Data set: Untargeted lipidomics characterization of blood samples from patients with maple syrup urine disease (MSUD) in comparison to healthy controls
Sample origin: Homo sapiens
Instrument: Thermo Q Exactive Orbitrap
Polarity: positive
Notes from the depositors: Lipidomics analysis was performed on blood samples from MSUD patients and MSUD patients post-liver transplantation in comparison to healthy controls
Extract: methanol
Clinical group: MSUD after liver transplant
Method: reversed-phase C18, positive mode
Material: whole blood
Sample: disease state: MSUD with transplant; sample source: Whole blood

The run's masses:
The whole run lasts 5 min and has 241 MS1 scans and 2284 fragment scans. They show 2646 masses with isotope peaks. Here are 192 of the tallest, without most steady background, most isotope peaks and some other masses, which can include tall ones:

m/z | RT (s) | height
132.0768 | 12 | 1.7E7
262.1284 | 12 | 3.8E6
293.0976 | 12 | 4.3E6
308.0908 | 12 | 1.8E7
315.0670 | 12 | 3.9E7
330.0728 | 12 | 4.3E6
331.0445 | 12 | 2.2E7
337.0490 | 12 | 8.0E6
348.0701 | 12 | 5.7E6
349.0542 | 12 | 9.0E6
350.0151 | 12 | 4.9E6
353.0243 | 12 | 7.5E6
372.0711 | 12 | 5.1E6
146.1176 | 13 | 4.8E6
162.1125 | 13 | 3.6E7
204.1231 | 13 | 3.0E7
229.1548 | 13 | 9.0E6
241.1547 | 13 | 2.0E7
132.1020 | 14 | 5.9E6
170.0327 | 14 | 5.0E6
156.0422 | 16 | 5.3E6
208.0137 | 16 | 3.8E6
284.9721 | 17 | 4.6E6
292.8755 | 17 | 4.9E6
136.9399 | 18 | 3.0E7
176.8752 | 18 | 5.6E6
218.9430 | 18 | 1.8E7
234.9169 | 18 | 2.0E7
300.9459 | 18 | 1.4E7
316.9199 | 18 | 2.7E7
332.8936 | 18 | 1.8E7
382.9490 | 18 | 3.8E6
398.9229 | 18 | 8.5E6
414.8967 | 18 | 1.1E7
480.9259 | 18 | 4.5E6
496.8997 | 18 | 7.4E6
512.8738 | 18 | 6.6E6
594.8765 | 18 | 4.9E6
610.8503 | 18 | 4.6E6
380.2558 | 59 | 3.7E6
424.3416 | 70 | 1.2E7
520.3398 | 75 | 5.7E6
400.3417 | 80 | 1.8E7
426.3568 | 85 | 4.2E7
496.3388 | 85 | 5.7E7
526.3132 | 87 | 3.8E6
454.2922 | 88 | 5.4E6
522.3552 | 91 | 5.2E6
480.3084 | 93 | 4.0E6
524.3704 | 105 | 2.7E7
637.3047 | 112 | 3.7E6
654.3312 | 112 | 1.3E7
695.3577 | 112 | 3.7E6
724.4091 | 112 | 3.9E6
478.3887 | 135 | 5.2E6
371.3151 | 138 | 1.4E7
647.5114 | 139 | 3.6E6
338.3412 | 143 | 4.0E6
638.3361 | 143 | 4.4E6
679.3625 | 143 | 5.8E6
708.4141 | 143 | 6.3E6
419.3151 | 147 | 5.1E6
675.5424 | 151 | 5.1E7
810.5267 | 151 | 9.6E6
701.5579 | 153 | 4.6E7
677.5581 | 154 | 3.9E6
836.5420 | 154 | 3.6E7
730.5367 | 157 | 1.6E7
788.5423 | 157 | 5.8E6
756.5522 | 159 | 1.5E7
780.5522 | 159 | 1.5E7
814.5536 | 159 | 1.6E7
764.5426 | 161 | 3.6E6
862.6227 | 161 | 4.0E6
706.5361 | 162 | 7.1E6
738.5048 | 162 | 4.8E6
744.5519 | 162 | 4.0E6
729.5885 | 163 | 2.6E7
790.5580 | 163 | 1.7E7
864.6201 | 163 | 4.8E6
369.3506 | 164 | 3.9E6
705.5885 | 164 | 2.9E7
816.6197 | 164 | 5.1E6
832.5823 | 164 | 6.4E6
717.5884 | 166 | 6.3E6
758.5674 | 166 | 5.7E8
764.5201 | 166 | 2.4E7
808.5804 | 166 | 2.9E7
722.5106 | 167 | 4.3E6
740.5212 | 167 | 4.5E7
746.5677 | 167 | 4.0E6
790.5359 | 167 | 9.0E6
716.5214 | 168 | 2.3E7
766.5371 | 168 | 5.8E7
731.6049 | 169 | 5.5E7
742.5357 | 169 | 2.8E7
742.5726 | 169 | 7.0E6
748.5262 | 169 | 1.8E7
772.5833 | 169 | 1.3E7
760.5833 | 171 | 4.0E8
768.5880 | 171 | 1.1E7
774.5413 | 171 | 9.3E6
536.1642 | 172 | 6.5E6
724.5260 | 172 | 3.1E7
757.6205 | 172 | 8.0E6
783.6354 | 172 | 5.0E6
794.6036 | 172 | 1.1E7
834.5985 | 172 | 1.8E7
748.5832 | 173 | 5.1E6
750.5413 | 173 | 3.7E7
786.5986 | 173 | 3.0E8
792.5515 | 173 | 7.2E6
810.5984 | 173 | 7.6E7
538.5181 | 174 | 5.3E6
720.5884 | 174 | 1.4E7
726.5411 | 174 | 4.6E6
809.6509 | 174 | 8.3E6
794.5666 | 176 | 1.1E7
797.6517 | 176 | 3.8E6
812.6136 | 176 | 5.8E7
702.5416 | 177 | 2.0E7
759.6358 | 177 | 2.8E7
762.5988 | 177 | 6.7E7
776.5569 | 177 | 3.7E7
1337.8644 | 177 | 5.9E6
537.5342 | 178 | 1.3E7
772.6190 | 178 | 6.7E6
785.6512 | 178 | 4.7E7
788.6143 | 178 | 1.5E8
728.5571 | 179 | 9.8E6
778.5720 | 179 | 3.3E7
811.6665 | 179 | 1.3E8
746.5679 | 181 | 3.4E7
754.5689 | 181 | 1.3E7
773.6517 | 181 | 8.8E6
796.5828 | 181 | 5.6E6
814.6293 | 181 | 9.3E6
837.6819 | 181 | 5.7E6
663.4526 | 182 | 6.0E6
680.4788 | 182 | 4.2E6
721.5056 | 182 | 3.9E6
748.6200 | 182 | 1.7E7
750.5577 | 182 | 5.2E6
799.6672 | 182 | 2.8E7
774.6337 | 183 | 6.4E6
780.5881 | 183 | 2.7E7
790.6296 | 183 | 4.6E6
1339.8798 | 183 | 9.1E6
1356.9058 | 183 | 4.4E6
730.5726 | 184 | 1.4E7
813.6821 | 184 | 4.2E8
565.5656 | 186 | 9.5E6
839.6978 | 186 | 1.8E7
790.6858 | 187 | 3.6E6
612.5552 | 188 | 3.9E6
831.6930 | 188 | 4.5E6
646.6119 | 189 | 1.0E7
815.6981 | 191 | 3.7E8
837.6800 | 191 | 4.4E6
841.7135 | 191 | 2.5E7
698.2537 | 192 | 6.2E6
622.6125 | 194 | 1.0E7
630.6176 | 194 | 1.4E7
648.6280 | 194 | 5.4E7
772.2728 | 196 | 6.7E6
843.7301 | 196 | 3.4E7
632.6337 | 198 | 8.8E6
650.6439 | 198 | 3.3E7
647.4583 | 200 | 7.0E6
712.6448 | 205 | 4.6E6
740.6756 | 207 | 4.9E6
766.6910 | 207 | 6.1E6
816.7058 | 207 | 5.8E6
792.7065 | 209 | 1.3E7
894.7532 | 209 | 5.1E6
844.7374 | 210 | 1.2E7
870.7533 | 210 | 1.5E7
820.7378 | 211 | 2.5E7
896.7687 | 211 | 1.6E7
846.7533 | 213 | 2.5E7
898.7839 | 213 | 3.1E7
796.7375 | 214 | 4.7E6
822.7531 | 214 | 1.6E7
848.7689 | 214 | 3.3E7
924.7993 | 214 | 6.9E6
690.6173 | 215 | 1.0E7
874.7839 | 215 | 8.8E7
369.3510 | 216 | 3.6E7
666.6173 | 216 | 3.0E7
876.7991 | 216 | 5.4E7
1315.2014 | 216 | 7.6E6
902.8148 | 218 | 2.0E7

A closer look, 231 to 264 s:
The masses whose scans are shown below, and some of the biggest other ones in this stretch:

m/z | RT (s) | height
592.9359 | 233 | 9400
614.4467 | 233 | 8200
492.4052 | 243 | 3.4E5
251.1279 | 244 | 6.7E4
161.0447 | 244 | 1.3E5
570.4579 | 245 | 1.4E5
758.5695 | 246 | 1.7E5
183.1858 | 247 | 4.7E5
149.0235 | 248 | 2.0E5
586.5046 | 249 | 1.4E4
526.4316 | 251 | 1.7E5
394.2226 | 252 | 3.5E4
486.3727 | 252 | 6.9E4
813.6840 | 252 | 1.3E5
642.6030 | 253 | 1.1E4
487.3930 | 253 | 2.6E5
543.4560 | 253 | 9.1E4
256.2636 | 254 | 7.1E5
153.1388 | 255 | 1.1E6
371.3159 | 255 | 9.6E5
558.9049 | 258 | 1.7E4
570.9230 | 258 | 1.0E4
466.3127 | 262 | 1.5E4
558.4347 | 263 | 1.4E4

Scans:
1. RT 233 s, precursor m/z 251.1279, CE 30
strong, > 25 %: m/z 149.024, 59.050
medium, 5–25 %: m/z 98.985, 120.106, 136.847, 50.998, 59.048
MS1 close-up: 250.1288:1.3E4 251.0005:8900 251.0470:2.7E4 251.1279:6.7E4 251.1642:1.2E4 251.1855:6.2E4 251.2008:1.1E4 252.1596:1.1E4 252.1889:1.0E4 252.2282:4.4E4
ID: Likely formula C14H18O4 ([M+H]+, ion C14H19O4+). Class: Benzene and substituted derivatives. This scan alone may not settle the call. The spectrum may be mixed.
Assigned peaks: 149.024 = C8H5O3+ | 59.050 = C3H7O+
Chance of each structure for C14H18O4 [M+H]+: Dipropyl phthalate, CCCOC(=O)c1ccccc1C(=O)OCCC 0.13 | 2-O-butyl 1-O-ethyl benzene-1,2-dicarboxylate, CCCCOC(=O)c1ccccc1C(=O)OCC 0.06 | Diisopropyl phthalate, CC(C)OC(=O)c1ccccc1C(=O)OC(C)C 0.03 | other 0.78

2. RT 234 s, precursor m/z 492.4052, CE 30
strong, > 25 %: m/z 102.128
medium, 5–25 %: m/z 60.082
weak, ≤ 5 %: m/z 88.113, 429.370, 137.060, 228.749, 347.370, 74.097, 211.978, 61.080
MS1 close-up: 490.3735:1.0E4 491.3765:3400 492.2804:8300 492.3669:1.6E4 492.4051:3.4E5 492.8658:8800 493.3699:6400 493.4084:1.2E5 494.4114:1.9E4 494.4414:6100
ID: Ion formula probably C30H54NO4+. This scan alone may not settle the call.
Assigned peaks: 347.370 = C25H47+ | 137.060 = C8H9O2+ | 102.128 = C6H16N+ | 88.113 = C5H14N+ | 74.097 = C4H12N+ | 60.082 = C3H10N+

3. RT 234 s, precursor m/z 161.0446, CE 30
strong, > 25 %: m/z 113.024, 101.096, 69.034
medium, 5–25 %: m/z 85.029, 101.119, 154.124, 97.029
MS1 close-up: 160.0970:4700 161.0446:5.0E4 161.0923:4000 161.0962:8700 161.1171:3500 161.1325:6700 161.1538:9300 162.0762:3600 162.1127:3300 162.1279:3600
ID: Ion formula probably C6H9O5+.
Assigned peaks: 113.024 = C5H5O3+ loss of CH4O2 | 97.029 = C5H5O2+ loss of CH2O2 + H2O | 85.029 = C4H5O2+ loss of C2H4O3 | 69.034 = C4H5O+ loss of C2H4O4
Chance of each structure for C6H8O5 [M+H]+: 2-(1,2-dihydroxyethyl)-4-hydroxy-2H-furan-5-one, O=C1OC(C(O)CO)C=C1O 0.13 | 2-[(1S)-1,2-dihydroxyethyl]-3-hydroxy-2H-furan-5-one, O=C1C=C(O)C(C(O)CO)O1 0.05 | other 0.82

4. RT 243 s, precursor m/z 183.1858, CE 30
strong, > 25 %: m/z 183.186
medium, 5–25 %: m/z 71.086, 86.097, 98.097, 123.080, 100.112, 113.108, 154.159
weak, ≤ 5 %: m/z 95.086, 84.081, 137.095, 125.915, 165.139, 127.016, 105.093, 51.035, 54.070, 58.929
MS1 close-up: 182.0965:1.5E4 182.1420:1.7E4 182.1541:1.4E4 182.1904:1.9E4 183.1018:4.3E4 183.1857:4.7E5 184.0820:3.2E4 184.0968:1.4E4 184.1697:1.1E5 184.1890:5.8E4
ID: Ion formula C11H23N2+; adduct and structure open.
Assigned peaks: 183.186 = precursor | 154.159 = C10H20N+ loss of CH3N | 113.108 = C6H13N2+ loss of C5H10 | 100.112 = C6H14N+ loss of C5H9N | 98.097 = C6H12N+ loss of C5H11N | 95.086 = C7H11+ loss of C4H12N2 | 86.097 = C5H12N+ loss of C6H11N | 84.081 = C5H10N+ loss of C6H13N | 71.086 = C5H11+
Chance of each structure for C11H22N2 [M+H]+: N,N'-dipentylmethanediimine, CCCCCN=C=NCCCCC 0.10 | other 0.90

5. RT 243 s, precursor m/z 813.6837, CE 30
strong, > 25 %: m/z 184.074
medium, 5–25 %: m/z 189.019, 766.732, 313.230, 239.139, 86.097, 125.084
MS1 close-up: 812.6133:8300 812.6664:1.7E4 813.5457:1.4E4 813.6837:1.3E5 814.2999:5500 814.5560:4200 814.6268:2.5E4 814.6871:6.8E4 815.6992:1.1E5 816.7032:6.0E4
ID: [M+H]+ of SM 42:2;O2, C47H93N2O6P (rule-based lipid annotation).
Assigned peaks: 239.139 = C12H19N2O3+ | 184.074 = C5H15NO4P+ | 86.097 = C5H12N+

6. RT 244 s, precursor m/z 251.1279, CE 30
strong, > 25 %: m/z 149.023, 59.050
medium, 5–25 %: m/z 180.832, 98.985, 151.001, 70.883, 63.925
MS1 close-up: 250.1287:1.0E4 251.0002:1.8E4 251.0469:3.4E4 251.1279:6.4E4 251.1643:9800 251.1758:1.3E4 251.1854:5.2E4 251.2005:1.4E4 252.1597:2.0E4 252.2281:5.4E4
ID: Likely formula C14H18O4 ([M+H]+, ion C14H19O4+).
Assigned peaks: 149.023 = C8H5O3+ | 59.050 = C3H7O+
Chance of each structure for C14H18O4 [M+H]+: Dipropyl phthalate, CCCOC(=O)c1ccccc1C(=O)OCCC 0.14 | 2-O-butyl 1-O-ethyl benzene-1,2-dicarboxylate, CCCCOC(=O)c1ccccc1C(=O)OCC 0.07 | Diisopropyl phthalate, CC(C)OC(=O)c1ccccc1C(=O)OC(C)C 0.04 | other 0.75

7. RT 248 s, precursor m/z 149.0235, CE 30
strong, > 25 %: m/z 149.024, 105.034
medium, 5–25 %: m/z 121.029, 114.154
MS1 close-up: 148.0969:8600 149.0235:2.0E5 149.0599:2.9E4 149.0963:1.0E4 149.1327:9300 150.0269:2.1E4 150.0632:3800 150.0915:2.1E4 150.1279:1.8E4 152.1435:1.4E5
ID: Ion formula probably C8H5O3+.
Assigned peaks: 149.024 = precursor | 121.029 = C7H5O2+ loss of CO | 105.034 = C7H5O+ loss of CO2

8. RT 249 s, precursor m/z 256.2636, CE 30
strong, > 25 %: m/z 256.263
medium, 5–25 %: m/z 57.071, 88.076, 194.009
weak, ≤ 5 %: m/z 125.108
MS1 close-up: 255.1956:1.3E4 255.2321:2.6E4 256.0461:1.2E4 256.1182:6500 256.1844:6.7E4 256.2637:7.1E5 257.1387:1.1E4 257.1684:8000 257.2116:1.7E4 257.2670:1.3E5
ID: Ion formula C16H34NO+; adduct and structure open.
Assigned peaks: 256.263 = precursor | 88.076 = C4H10NO+ | 57.071 = C4H9+
Chance of each structure for C16H33NO [M+H]+: 4-Dodecylmorpholine, CCCCCCCCCCCCN1CCOCC1 0.37 | other 0.63

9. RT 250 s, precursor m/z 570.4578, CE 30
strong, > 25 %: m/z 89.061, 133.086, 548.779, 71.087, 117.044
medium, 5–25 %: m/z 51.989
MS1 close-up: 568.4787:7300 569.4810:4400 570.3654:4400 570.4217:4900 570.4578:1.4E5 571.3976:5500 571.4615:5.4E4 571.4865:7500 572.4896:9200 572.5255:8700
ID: Likely formula C29H60O9 ([M+NH4]+, ion C29H64NO9+).
Assigned peaks: 133.086 = C6H13O3+ | 89.061 = C4H9O2+ | 71.087 = C5H11+
Chance of each structure for C29H60O9 [M+NH4]+: CCCCCCCCCCCCCOCCOCCOCCOCCOCCOCCOCCOCCO 0.16 | CCCCCCCCCCCCOCC(C)OCCOCCOCCOCCOCCOCCOCCO 0.03 | CC(C)CCCCCCCCCCOCCOCCOCCOCCOCCOCCOCCOCCO 0.03 | other 0.78

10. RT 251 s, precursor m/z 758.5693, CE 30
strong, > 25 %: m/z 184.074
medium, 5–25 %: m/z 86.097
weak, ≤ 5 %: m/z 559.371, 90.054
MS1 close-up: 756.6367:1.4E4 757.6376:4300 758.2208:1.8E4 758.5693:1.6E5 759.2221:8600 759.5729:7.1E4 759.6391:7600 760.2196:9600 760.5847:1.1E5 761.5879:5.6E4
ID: [M+H]+ of PC 34:2, C42H80NO8P.
Assigned peaks: 184.074 = C5H15NO4P+ | 86.097 = C5H12N+

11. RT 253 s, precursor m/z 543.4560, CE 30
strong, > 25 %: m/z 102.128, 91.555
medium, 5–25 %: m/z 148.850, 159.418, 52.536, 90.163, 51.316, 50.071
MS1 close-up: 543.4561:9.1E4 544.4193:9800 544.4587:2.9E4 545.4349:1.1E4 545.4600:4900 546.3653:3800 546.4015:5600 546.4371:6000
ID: Ion formula C27H63N2O8+; adduct and structure open. This ion alone may not settle the call.
Assigned peaks: 102.128 = C6H16N+

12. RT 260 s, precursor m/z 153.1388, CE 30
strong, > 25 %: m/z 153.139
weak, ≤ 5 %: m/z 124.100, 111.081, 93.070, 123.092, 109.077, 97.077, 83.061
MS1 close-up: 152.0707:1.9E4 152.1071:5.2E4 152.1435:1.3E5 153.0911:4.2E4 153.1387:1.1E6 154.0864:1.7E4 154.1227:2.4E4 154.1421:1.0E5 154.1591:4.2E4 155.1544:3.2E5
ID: Ion formula C9H17N2+; adduct and structure open.
Assigned peaks: 153.139 = precursor | 123.092 = C7H11N2+ loss of C2H6 | 109.077 = C6H9N2+ loss of C3H8 | 97.077 = C5H9N2+ loss of C4H8 | 93.070 = C7H9+ loss of C2H8N2 | 83.061 = C4H7N2+ loss of C5H10

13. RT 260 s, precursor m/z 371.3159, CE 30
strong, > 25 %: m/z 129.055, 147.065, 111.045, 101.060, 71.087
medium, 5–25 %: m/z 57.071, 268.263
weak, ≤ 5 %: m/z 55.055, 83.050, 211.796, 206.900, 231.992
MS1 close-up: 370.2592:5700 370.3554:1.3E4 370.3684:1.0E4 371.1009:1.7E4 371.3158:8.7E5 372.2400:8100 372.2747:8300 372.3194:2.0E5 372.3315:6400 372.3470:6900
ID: Level 2: Di(2-ethylhexyl) adipate | C22H42O4 | [M+H]+ | CCCCC(CC)COC(=O)CCCCC(=O)OCC(CC)CCCC A positional isomer or stereoisomer could give the same spectrum.
Assigned peaks: 147.065 = C6H11O4+ | 129.055 = C6H9O3+ | 111.045 = C6H7O2+ | 101.060 = C5H9O2+ | 83.050 = C5H7O+ | 71.087 = C5H11+ | 57.071 = C4H9+ (piece *CCCC) | 55.055 = C4H7+

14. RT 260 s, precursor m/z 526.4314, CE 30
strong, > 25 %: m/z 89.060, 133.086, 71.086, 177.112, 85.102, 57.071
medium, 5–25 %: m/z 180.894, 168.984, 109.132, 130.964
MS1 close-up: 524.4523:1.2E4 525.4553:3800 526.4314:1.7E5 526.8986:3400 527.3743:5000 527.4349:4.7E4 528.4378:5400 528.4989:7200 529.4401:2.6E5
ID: Likely formula C27H56O8 ([M+NH4]+, ion C27H60NO8+). Class: Organooxygen compounds.
Assigned peaks: 85.102 = C6H13+ | 71.086 = C5H11+ | 57.071 = C4H9+
Chance of each structure for C27H56O8 [M+NH4]+: CCCCCCCCCCCCCOCCOCCOCCOCCOCCOCCOCCO 0.63 | CC(C)CCCCCCCCCCOCCOCCOCCOCCOCCOCCOCCO 0.04 | other 0.33

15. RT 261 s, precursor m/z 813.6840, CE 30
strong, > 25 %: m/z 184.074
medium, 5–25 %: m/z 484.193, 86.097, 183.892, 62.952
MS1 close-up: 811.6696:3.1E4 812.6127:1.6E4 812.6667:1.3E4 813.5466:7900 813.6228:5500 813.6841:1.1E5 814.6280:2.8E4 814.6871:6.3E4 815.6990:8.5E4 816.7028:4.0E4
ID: Fragments are those of a sphingomyelin. Mass fits SM 42:2;O2, C47H93N2O6P, as [M+H]+.
Assigned peaks: 184.074 = C5H15NO4P+ | 86.097 = C5H12N+

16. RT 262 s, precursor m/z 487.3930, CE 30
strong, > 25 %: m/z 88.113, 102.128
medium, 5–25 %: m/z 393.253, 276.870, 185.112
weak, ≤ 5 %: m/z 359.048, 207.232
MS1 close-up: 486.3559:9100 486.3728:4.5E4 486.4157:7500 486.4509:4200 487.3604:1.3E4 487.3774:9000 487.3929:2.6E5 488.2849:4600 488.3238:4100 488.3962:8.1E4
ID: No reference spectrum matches. Tentative formulas, best first: C27H55N2O3S+, score 0.16.

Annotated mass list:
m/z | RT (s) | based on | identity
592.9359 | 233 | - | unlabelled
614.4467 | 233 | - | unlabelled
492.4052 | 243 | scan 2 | tentatively C30H54NO4+
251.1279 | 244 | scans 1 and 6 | probably C14H18O4 [M+H]+ (the spectrum may be mixed)
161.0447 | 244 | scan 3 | tentatively C6H9O5+
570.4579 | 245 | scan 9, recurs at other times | probably C29H60O9 [M+NH4]+ (perhaps background, or a peak's tail)
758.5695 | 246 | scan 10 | PC 34:2, C42H80NO8P [M+H]+
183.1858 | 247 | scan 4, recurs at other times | C11H23N2+ (perhaps background, or a peak's tail)
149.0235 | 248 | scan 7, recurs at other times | tentatively C8H5O3+ (perhaps background, or a peak's tail)
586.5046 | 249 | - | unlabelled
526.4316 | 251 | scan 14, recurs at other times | probably C27H56O8 [M+NH4]+ (perhaps background, or a peak's tail)
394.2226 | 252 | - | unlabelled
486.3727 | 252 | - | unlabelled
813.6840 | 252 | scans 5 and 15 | SM 42:2;O2, C47H93N2O6P [M+H]+
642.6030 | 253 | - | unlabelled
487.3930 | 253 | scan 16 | unlabelled
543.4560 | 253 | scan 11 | probably C27H63N2O8+
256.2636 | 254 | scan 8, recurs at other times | C16H34NO+ (perhaps background, or a peak's tail)
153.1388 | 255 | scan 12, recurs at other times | C9H17N2+ (perhaps background, or a peak's tail)
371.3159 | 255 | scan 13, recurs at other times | putatively Di(2-ethylhexyl) adipate, C22H42O4 [M+H]+, usually a lab contaminant (perhaps background, or a peak's tail)
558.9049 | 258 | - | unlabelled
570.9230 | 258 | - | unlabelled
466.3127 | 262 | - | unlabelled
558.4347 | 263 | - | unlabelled